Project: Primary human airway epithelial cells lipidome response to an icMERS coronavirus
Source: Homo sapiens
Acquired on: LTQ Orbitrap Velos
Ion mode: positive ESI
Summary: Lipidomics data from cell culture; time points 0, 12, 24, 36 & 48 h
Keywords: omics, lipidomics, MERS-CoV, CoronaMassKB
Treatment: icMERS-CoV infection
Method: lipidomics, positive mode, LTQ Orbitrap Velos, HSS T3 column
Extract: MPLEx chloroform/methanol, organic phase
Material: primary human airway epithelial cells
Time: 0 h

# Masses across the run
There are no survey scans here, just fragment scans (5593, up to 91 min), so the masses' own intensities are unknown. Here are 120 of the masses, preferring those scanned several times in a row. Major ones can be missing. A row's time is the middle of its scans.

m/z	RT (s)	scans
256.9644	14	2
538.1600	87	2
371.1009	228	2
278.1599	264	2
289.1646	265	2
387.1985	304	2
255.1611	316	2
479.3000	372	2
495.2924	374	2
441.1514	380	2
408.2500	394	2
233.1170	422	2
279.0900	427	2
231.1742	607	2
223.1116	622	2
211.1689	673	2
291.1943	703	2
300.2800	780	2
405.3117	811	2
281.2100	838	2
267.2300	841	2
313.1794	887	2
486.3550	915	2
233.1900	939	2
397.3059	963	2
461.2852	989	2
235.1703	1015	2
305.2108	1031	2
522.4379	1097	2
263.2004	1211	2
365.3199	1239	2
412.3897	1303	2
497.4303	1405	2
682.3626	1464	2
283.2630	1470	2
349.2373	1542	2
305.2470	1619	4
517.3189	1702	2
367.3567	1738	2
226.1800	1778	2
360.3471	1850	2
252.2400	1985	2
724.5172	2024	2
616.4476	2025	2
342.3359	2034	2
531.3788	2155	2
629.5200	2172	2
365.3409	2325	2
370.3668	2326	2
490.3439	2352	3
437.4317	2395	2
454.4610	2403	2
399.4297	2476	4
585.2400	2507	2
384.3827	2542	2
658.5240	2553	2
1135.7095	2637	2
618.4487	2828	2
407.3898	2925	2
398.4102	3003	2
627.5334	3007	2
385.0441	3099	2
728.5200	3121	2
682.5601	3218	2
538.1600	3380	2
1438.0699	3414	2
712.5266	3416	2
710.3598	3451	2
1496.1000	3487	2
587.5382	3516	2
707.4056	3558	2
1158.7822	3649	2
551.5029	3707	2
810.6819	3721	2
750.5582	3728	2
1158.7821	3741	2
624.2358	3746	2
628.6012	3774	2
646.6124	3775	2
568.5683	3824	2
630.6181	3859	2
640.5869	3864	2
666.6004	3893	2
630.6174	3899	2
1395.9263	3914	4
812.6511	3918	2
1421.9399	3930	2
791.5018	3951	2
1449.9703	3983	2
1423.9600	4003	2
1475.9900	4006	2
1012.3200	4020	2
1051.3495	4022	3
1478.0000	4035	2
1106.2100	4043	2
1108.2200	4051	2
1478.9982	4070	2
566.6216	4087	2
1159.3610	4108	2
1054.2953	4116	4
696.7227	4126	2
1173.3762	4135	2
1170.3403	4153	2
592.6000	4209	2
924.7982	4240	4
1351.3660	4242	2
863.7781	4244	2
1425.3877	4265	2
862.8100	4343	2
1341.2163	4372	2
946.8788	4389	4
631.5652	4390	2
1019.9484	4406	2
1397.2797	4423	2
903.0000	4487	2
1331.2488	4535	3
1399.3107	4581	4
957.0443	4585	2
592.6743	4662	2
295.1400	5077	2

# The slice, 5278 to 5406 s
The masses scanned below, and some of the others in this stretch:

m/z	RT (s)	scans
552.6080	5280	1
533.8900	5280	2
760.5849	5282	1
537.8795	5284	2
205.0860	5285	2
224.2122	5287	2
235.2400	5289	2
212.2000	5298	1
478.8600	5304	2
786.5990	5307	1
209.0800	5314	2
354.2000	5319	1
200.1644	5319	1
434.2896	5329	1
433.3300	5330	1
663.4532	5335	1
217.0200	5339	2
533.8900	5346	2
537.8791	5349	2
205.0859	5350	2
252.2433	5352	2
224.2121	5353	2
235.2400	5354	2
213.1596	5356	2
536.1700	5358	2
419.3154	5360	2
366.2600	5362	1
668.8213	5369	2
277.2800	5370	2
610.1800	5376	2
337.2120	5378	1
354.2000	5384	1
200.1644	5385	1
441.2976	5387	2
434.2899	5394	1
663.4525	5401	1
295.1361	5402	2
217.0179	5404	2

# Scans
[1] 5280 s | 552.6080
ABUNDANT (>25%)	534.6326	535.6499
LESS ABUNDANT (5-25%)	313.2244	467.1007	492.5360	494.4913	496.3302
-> Likely inorganic or metal-containing ion.

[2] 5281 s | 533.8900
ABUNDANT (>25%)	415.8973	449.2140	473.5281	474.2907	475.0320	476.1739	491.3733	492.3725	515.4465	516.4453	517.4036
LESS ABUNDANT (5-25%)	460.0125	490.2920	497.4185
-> Likely inorganic or metal-containing ion. A better scan would help confirm this.

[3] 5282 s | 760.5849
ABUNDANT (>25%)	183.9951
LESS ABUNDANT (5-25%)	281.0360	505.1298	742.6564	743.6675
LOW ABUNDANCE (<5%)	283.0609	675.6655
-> Tentatively the lipid PC 34:1 (C42H82NO8P, [M+H]+).

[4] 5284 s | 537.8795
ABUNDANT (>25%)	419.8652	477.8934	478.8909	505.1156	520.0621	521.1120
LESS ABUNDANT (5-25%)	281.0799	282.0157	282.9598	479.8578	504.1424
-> Likely inorganic or metal-containing ion. A better scan would help confirm this.

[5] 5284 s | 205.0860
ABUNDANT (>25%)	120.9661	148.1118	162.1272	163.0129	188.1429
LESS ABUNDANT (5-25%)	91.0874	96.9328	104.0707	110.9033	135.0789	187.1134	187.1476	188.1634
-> No annotation.

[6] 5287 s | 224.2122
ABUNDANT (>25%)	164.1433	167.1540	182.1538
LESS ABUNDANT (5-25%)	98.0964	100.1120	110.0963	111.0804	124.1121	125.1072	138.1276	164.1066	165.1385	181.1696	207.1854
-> Ion C13H26N3+, likely [M+H]+ of C13H25N3; structure open.
Annotated peaks: 207.1854 C13H23N2+ (NH3 lost); 181.1696 C11H21N2+ (C2H5N lost); 167.1540 C10H19N2+ (C3H7N lost); 165.1385 C10H17N2+ (C3H9N lost); 164.1433 C11H18N+ (C2H8N2 lost); 138.1276 C9H16N+ (C4H10N2 lost); 125.1072 C7H13N2+ (C6H13N lost); 124.1121 C8H14N+; 110.0963 C7H12N+; 100.1120 C6H14N+; 98.0964 C6H12N+
Ranked candidates for C13H25N3 [M+H]+: 11% CC(C)C1N2CC3(C)CN1CC(C)(C2)C3N; 89% something else

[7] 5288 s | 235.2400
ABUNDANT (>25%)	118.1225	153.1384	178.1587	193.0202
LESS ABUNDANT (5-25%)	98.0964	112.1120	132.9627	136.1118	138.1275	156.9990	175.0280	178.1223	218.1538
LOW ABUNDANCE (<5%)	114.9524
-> Possibly a dimer of the ion at 118.1225.

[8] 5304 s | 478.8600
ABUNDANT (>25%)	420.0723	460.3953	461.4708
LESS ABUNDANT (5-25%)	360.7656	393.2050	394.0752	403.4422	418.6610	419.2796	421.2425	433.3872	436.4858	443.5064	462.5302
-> Likely inorganic or metal-containing ion. A better scan would help confirm this.

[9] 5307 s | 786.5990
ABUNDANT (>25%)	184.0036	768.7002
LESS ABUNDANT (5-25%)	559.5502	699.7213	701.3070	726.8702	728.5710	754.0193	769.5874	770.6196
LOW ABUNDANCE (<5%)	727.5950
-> Ion formula probably C44H85NO8P+.

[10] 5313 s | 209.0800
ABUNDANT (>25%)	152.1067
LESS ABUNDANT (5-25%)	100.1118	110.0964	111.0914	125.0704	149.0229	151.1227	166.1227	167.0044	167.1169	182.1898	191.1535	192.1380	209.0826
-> Ion formula probably C11H13O4+. A better scan would help confirm this.

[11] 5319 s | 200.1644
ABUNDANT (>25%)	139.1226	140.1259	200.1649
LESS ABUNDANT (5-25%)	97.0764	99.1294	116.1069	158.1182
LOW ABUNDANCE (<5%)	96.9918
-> Ion formula probably C11H22NO2+. A better scan would help confirm this.

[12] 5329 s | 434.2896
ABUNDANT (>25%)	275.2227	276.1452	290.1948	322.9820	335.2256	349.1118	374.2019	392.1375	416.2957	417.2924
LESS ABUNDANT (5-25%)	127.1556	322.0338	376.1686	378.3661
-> Ion formula probably C25H40NO5+. Much of the strong signal is not assigned to this ion.

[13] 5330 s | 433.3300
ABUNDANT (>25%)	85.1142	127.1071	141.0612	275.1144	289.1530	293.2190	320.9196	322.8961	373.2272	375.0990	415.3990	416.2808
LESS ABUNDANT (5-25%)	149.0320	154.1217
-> Ion formula probably C27H45O4+. Much of the strong signal is not assigned to this ion.

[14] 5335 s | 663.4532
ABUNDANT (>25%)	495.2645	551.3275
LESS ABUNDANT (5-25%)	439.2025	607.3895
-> [M+H]+ of C42H63O4P, probably Tris(2,4-di-tert-butylphenyl)phosphate, CC(C)(C)c1ccc(OP(=O)(Oc2ccc(C(C)(C)C)cc2C(C)(C)C)Oc2ccc(C(C)(C)C)cc2C(C)(C)C)c(C(C)(C)C)c1.
Annotated peaks: 607.3895 C38H56O4P+ (C4H8 lost); 551.3275 C34H48O4P+; 495.2645 C30H40O4P+; 439.2025 C26H32O4P+
Ranked candidates for C42H63O4P [M+H]+: 80% Tris(2,4-di-tert-butylphenyl)phosphate, CC(C)(C)c1ccc(OP(=O)(Oc2ccc(C(C)(C)C)cc2C(C)(C)C)Oc2ccc(C(C)(C)C)cc2C(C)(C)C)c(C(C)(C)C)c1; 4% tris(3,5-ditert-butylphenyl) phosphate, CC(C)(C)c1cc(OP(=O)(Oc2cc(C(C)(C)C)cc(C(C)(C)C)c2)Oc2cc(C(C)(C)C)cc(C(C)(C)C)c2)cc(C(C)(C)C)c1; 16% something else

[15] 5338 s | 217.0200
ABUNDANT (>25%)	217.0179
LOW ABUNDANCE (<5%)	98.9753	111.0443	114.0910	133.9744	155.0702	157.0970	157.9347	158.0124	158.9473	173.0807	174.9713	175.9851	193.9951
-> Unassigned.

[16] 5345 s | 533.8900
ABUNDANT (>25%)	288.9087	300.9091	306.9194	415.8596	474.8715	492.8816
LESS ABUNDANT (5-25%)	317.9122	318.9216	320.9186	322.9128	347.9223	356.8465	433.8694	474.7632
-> Likely inorganic or metal-containing ion.

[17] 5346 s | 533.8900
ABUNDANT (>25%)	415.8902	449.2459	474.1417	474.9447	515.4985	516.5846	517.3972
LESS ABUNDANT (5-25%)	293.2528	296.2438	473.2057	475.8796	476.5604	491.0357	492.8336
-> Likely inorganic or metal-containing ion. A better scan would help confirm this.

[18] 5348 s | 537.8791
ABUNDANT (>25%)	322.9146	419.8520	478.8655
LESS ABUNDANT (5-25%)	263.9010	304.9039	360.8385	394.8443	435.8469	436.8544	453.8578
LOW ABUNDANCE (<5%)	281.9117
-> Likely inorganic or metal-containing ion.

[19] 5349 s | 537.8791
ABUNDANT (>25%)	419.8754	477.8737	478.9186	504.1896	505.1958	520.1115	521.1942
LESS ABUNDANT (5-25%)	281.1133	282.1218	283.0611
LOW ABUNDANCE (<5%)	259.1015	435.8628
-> Likely inorganic or metal-containing ion. A better scan would help confirm this.

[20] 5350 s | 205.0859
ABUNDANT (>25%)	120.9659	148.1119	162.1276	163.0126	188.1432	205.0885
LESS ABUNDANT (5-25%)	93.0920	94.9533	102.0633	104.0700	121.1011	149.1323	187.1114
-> No confident match or formula.

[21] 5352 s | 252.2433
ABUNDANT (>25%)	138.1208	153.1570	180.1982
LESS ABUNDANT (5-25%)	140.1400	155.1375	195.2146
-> Composition C15H30N3+; not identified further. A better scan would help confirm this. Much of the strong signal is not assigned to this ion.

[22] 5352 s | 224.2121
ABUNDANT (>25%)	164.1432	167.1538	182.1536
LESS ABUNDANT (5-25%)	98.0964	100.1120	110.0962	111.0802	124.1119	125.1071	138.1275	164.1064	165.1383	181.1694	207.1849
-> Ion C13H26N3+, likely [M+H]+ of C13H25N3; structure open.
Annotated peaks: 207.1849 C13H23N2+ (NH3 lost); 181.1694 C11H21N2+ (C2H5N lost); 167.1538 C10H19N2+ (C3H7N lost); 165.1383 C10H17N2+ (C3H9N lost); 164.1432 C11H18N+ (C2H8N2 lost); 138.1275 C9H16N+ (C4H10N2 lost); 125.1071 C7H13N2+ (C6H13N lost); 124.1119 C8H14N+; 110.0962 C7H12N+; 100.1120 C6H14N+; 98.0964 C6H12N+
Ranked candidates for C13H25N3 [M+H]+: 11% CC(C)C1N2CC3(C)CN1CC(C)(C2)C3N; 89% something else

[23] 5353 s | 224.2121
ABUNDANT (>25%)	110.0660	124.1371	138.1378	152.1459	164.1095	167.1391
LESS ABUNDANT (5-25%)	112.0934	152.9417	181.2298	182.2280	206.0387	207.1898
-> Composition C13H26N3+; not identified further. A better scan would help confirm this. Much of the strong signal is not assigned to this ion.

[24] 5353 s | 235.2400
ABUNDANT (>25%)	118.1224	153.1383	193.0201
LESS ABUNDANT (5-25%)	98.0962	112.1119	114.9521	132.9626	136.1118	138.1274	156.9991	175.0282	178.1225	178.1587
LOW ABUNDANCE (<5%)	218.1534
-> Possibly a dimer of the ion at 118.1224.

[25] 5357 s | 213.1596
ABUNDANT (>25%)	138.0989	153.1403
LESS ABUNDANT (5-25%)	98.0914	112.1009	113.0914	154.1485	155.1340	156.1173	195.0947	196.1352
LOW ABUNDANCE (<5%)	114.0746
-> Ion C11H21N2O2+, likely [M+H]+ of C11H20N2O2; structure open. Much of the strong signal is not assigned to this ion.

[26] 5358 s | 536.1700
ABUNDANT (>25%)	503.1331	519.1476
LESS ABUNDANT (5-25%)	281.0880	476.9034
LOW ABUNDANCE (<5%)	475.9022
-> Likely siloxane background ion. A better scan would help confirm this.

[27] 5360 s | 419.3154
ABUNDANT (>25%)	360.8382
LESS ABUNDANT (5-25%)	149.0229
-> Ion C26H43O4+, likely [M+H]+ of C26H42O4; structure open. Much of the strong signal is not assigned to this ion.

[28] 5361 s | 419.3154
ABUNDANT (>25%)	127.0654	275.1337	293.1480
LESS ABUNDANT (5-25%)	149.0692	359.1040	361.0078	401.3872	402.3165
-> Ion formula probably C26H43O4+. A better scan would help confirm this. Much of the strong signal is not assigned to this ion.

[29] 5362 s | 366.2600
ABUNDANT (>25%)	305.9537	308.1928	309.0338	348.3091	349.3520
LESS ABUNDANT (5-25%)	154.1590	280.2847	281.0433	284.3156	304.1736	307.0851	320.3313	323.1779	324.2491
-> Neutral losses: C2H2O to 324.2491. Small ions: 154.1590 C10H20N+.

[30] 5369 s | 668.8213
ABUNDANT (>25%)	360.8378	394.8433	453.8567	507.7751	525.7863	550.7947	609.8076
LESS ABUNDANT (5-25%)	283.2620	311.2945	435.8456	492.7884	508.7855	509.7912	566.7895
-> Likely inorganic or metal-containing ion.

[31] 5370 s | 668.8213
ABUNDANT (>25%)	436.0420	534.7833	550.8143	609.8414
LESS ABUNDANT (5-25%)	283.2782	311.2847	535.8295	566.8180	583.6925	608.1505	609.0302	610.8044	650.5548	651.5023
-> Likely inorganic or metal-containing ion. A better scan would help confirm this.

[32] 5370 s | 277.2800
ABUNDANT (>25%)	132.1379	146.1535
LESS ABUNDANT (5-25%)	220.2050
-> No confident match or formula.

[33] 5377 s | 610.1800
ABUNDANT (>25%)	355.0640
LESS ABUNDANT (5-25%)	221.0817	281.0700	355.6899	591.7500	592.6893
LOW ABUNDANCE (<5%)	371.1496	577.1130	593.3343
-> Likely siloxane background ion. A better scan would help confirm this.

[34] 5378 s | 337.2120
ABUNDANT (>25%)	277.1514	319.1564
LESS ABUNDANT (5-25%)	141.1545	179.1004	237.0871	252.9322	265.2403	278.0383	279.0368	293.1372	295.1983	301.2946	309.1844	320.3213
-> Ion formula probably C18H29N2O4+. A better scan would help confirm this. Much of the strong signal is not assigned to this ion.

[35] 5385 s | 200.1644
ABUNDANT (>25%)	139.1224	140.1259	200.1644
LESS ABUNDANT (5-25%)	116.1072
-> Ion formula probably C11H22NO2+. A better scan would help confirm this.

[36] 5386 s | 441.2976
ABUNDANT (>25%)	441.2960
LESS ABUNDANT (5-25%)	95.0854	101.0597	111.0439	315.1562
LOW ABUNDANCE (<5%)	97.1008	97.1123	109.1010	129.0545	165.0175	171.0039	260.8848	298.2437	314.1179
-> Tentatively Diisononyl phthalate, CC(C)CCCCCCOC(=O)c1ccccc1C(=O)OCCCCCCC(C)C or a related isomer (C26H42O4, [M+Na]+).
Annotated peaks: 441.2960 precursor; 315.1562 C17H24NaO4+; 165.0175 C8H5O4+; 129.0545 C6H9O3+; 111.0439 C6H7O2+; 109.1010 C8H13+; 101.0597 C5H9O2+; 97.1008 C7H13+; 95.0854 C7H11+
Ranked candidates for C26H42O4 [M+Na]+: 32% Diisononyl phthalate, CC(C)CCCCCCOC(=O)c1ccccc1C(=O)OCCCCCCC(C)C; 68% something else

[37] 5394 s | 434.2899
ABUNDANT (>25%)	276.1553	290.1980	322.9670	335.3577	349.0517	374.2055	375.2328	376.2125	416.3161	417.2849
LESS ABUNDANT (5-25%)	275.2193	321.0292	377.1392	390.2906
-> Ion formula probably C25H40NO5+. Much of the strong signal is not assigned to this ion.

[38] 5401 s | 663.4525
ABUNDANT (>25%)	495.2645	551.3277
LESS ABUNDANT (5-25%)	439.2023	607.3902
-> [M+H]+ of C42H63O4P, probably Tris(2,4-di-tert-butylphenyl)phosphate, CC(C)(C)c1ccc(OP(=O)(Oc2ccc(C(C)(C)C)cc2C(C)(C)C)Oc2ccc(C(C)(C)C)cc2C(C)(C)C)c(C(C)(C)C)c1.
Annotated peaks: 607.3902 C38H56O4P+ (C4H8 lost); 551.3277 C34H48O4P+; 495.2645 C30H40O4P+; 439.2023 C26H32O4P+
Ranked candidates for C42H63O4P [M+H]+: 80% Tris(2,4-di-tert-butylphenyl)phosphate, CC(C)(C)c1ccc(OP(=O)(Oc2ccc(C(C)(C)C)cc2C(C)(C)C)Oc2ccc(C(C)(C)C)cc2C(C)(C)C)c(C(C)(C)C)c1; 4% tris(3,5-ditert-butylphenyl) phosphate, CC(C)(C)c1cc(OP(=O)(Oc2cc(C(C)(C)C)cc(C(C)(C)C)c2)Oc2cc(C(C)(C)C)cc(C(C)(C)C)c2)cc(C(C)(C)C)c1; 16% something else

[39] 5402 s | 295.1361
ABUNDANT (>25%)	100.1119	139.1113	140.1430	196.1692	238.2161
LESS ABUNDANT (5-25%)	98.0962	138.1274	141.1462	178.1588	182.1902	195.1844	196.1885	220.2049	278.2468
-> Small ions: 100.1119 C6H14N+, 98.0962 C6H12N+.

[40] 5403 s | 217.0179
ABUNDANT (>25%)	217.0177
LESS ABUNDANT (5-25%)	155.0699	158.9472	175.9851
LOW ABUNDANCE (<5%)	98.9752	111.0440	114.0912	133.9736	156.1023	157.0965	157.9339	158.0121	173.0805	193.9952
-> Small ions: 111.0440 C6H7O2+.

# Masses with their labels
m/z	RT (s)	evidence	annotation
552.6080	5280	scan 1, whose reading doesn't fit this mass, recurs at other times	not assigned (perhaps background, or a peak's tail)
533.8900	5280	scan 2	probably an inorganic or metal-containing ion
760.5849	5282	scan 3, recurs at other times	tentatively PC 34:1, C42H82NO8P [M+H]+ (perhaps background, or a peak's tail)
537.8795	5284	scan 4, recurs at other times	probably an inorganic or metal-containing ion (perhaps background, or a peak's tail)
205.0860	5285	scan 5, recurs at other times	not assigned (perhaps background, or a peak's tail)
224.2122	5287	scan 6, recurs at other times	probably C13H25N3 [M+H]+ (perhaps background, or a peak's tail)
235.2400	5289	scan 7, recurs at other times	not assigned (perhaps background, or a peak's tail)
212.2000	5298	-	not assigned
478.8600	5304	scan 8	probably an inorganic or metal-containing ion
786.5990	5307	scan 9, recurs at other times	tentatively C44H85NO8P+ (perhaps background, or a peak's tail)
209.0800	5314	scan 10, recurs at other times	tentatively C11H13O4+ (perhaps background, or a peak's tail)
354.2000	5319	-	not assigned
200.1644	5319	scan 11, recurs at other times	tentatively C11H22NO2+ (perhaps background, or a peak's tail)
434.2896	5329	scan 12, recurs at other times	tentatively C25H40NO5+ (the spectrum may be mixed) (perhaps background, or a peak's tail)
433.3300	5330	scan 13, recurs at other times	tentatively C27H45O4+ (the spectrum may be mixed) (perhaps background, or a peak's tail)
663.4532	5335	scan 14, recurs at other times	likely Tris(2,4-di-tert-butylphenyl)phosphate, C42H63O4P [M+H]+, usually a lab contaminant (perhaps background, or a peak's tail)
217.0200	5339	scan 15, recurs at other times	not assigned (perhaps background, or a peak's tail)
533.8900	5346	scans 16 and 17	probably an inorganic or metal-containing ion
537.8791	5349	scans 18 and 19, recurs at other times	probably an inorganic or metal-containing ion (perhaps background, or a peak's tail)
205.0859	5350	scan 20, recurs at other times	not assigned (perhaps background, or a peak's tail)
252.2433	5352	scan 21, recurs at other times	probably C15H30N3+ (the spectrum may be mixed) (perhaps background, or a peak's tail)
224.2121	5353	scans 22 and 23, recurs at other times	probably C13H25N3 [M+H]+ (perhaps background, or a peak's tail)
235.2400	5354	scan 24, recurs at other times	not assigned (perhaps background, or a peak's tail)
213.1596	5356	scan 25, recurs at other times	probably C11H20N2O2 [M+H]+ (the spectrum may be mixed) (perhaps background, or a peak's tail)
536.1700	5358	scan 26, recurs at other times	probably a siloxane background ion (perhaps background, or a peak's tail)
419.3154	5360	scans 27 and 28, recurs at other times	probably C26H42O4 [M+H]+ (the spectrum may be mixed) (perhaps background, or a peak's tail)
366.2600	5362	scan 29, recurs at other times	not assigned (perhaps background, or a peak's tail)
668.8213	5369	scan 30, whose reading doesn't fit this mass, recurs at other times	not assigned (perhaps background, or a peak's tail)
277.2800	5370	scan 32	not assigned
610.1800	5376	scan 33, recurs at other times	probably a siloxane background ion (perhaps background, or a peak's tail)
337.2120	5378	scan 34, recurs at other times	tentatively C18H29N2O4+ (the spectrum may be mixed) (perhaps background, or a peak's tail)
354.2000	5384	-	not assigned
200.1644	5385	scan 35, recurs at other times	tentatively C11H22NO2+ (perhaps background, or a peak's tail)
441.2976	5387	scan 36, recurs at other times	tentatively Diisononyl phthalate or an isomer, C26H42O4 [M+Na]+, usually a lab contaminant (perhaps background, or a peak's tail)
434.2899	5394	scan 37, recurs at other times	tentatively C25H40NO5+ (the spectrum may be mixed) (perhaps background, or a peak's tail)
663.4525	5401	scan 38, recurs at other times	likely Tris(2,4-di-tert-butylphenyl)phosphate, C42H63O4P [M+H]+, usually a lab contaminant (perhaps background, or a peak's tail)
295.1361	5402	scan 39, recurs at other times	not assigned (perhaps background, or a peak's tail)
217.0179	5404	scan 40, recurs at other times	not assigned (perhaps background, or a peak's tail)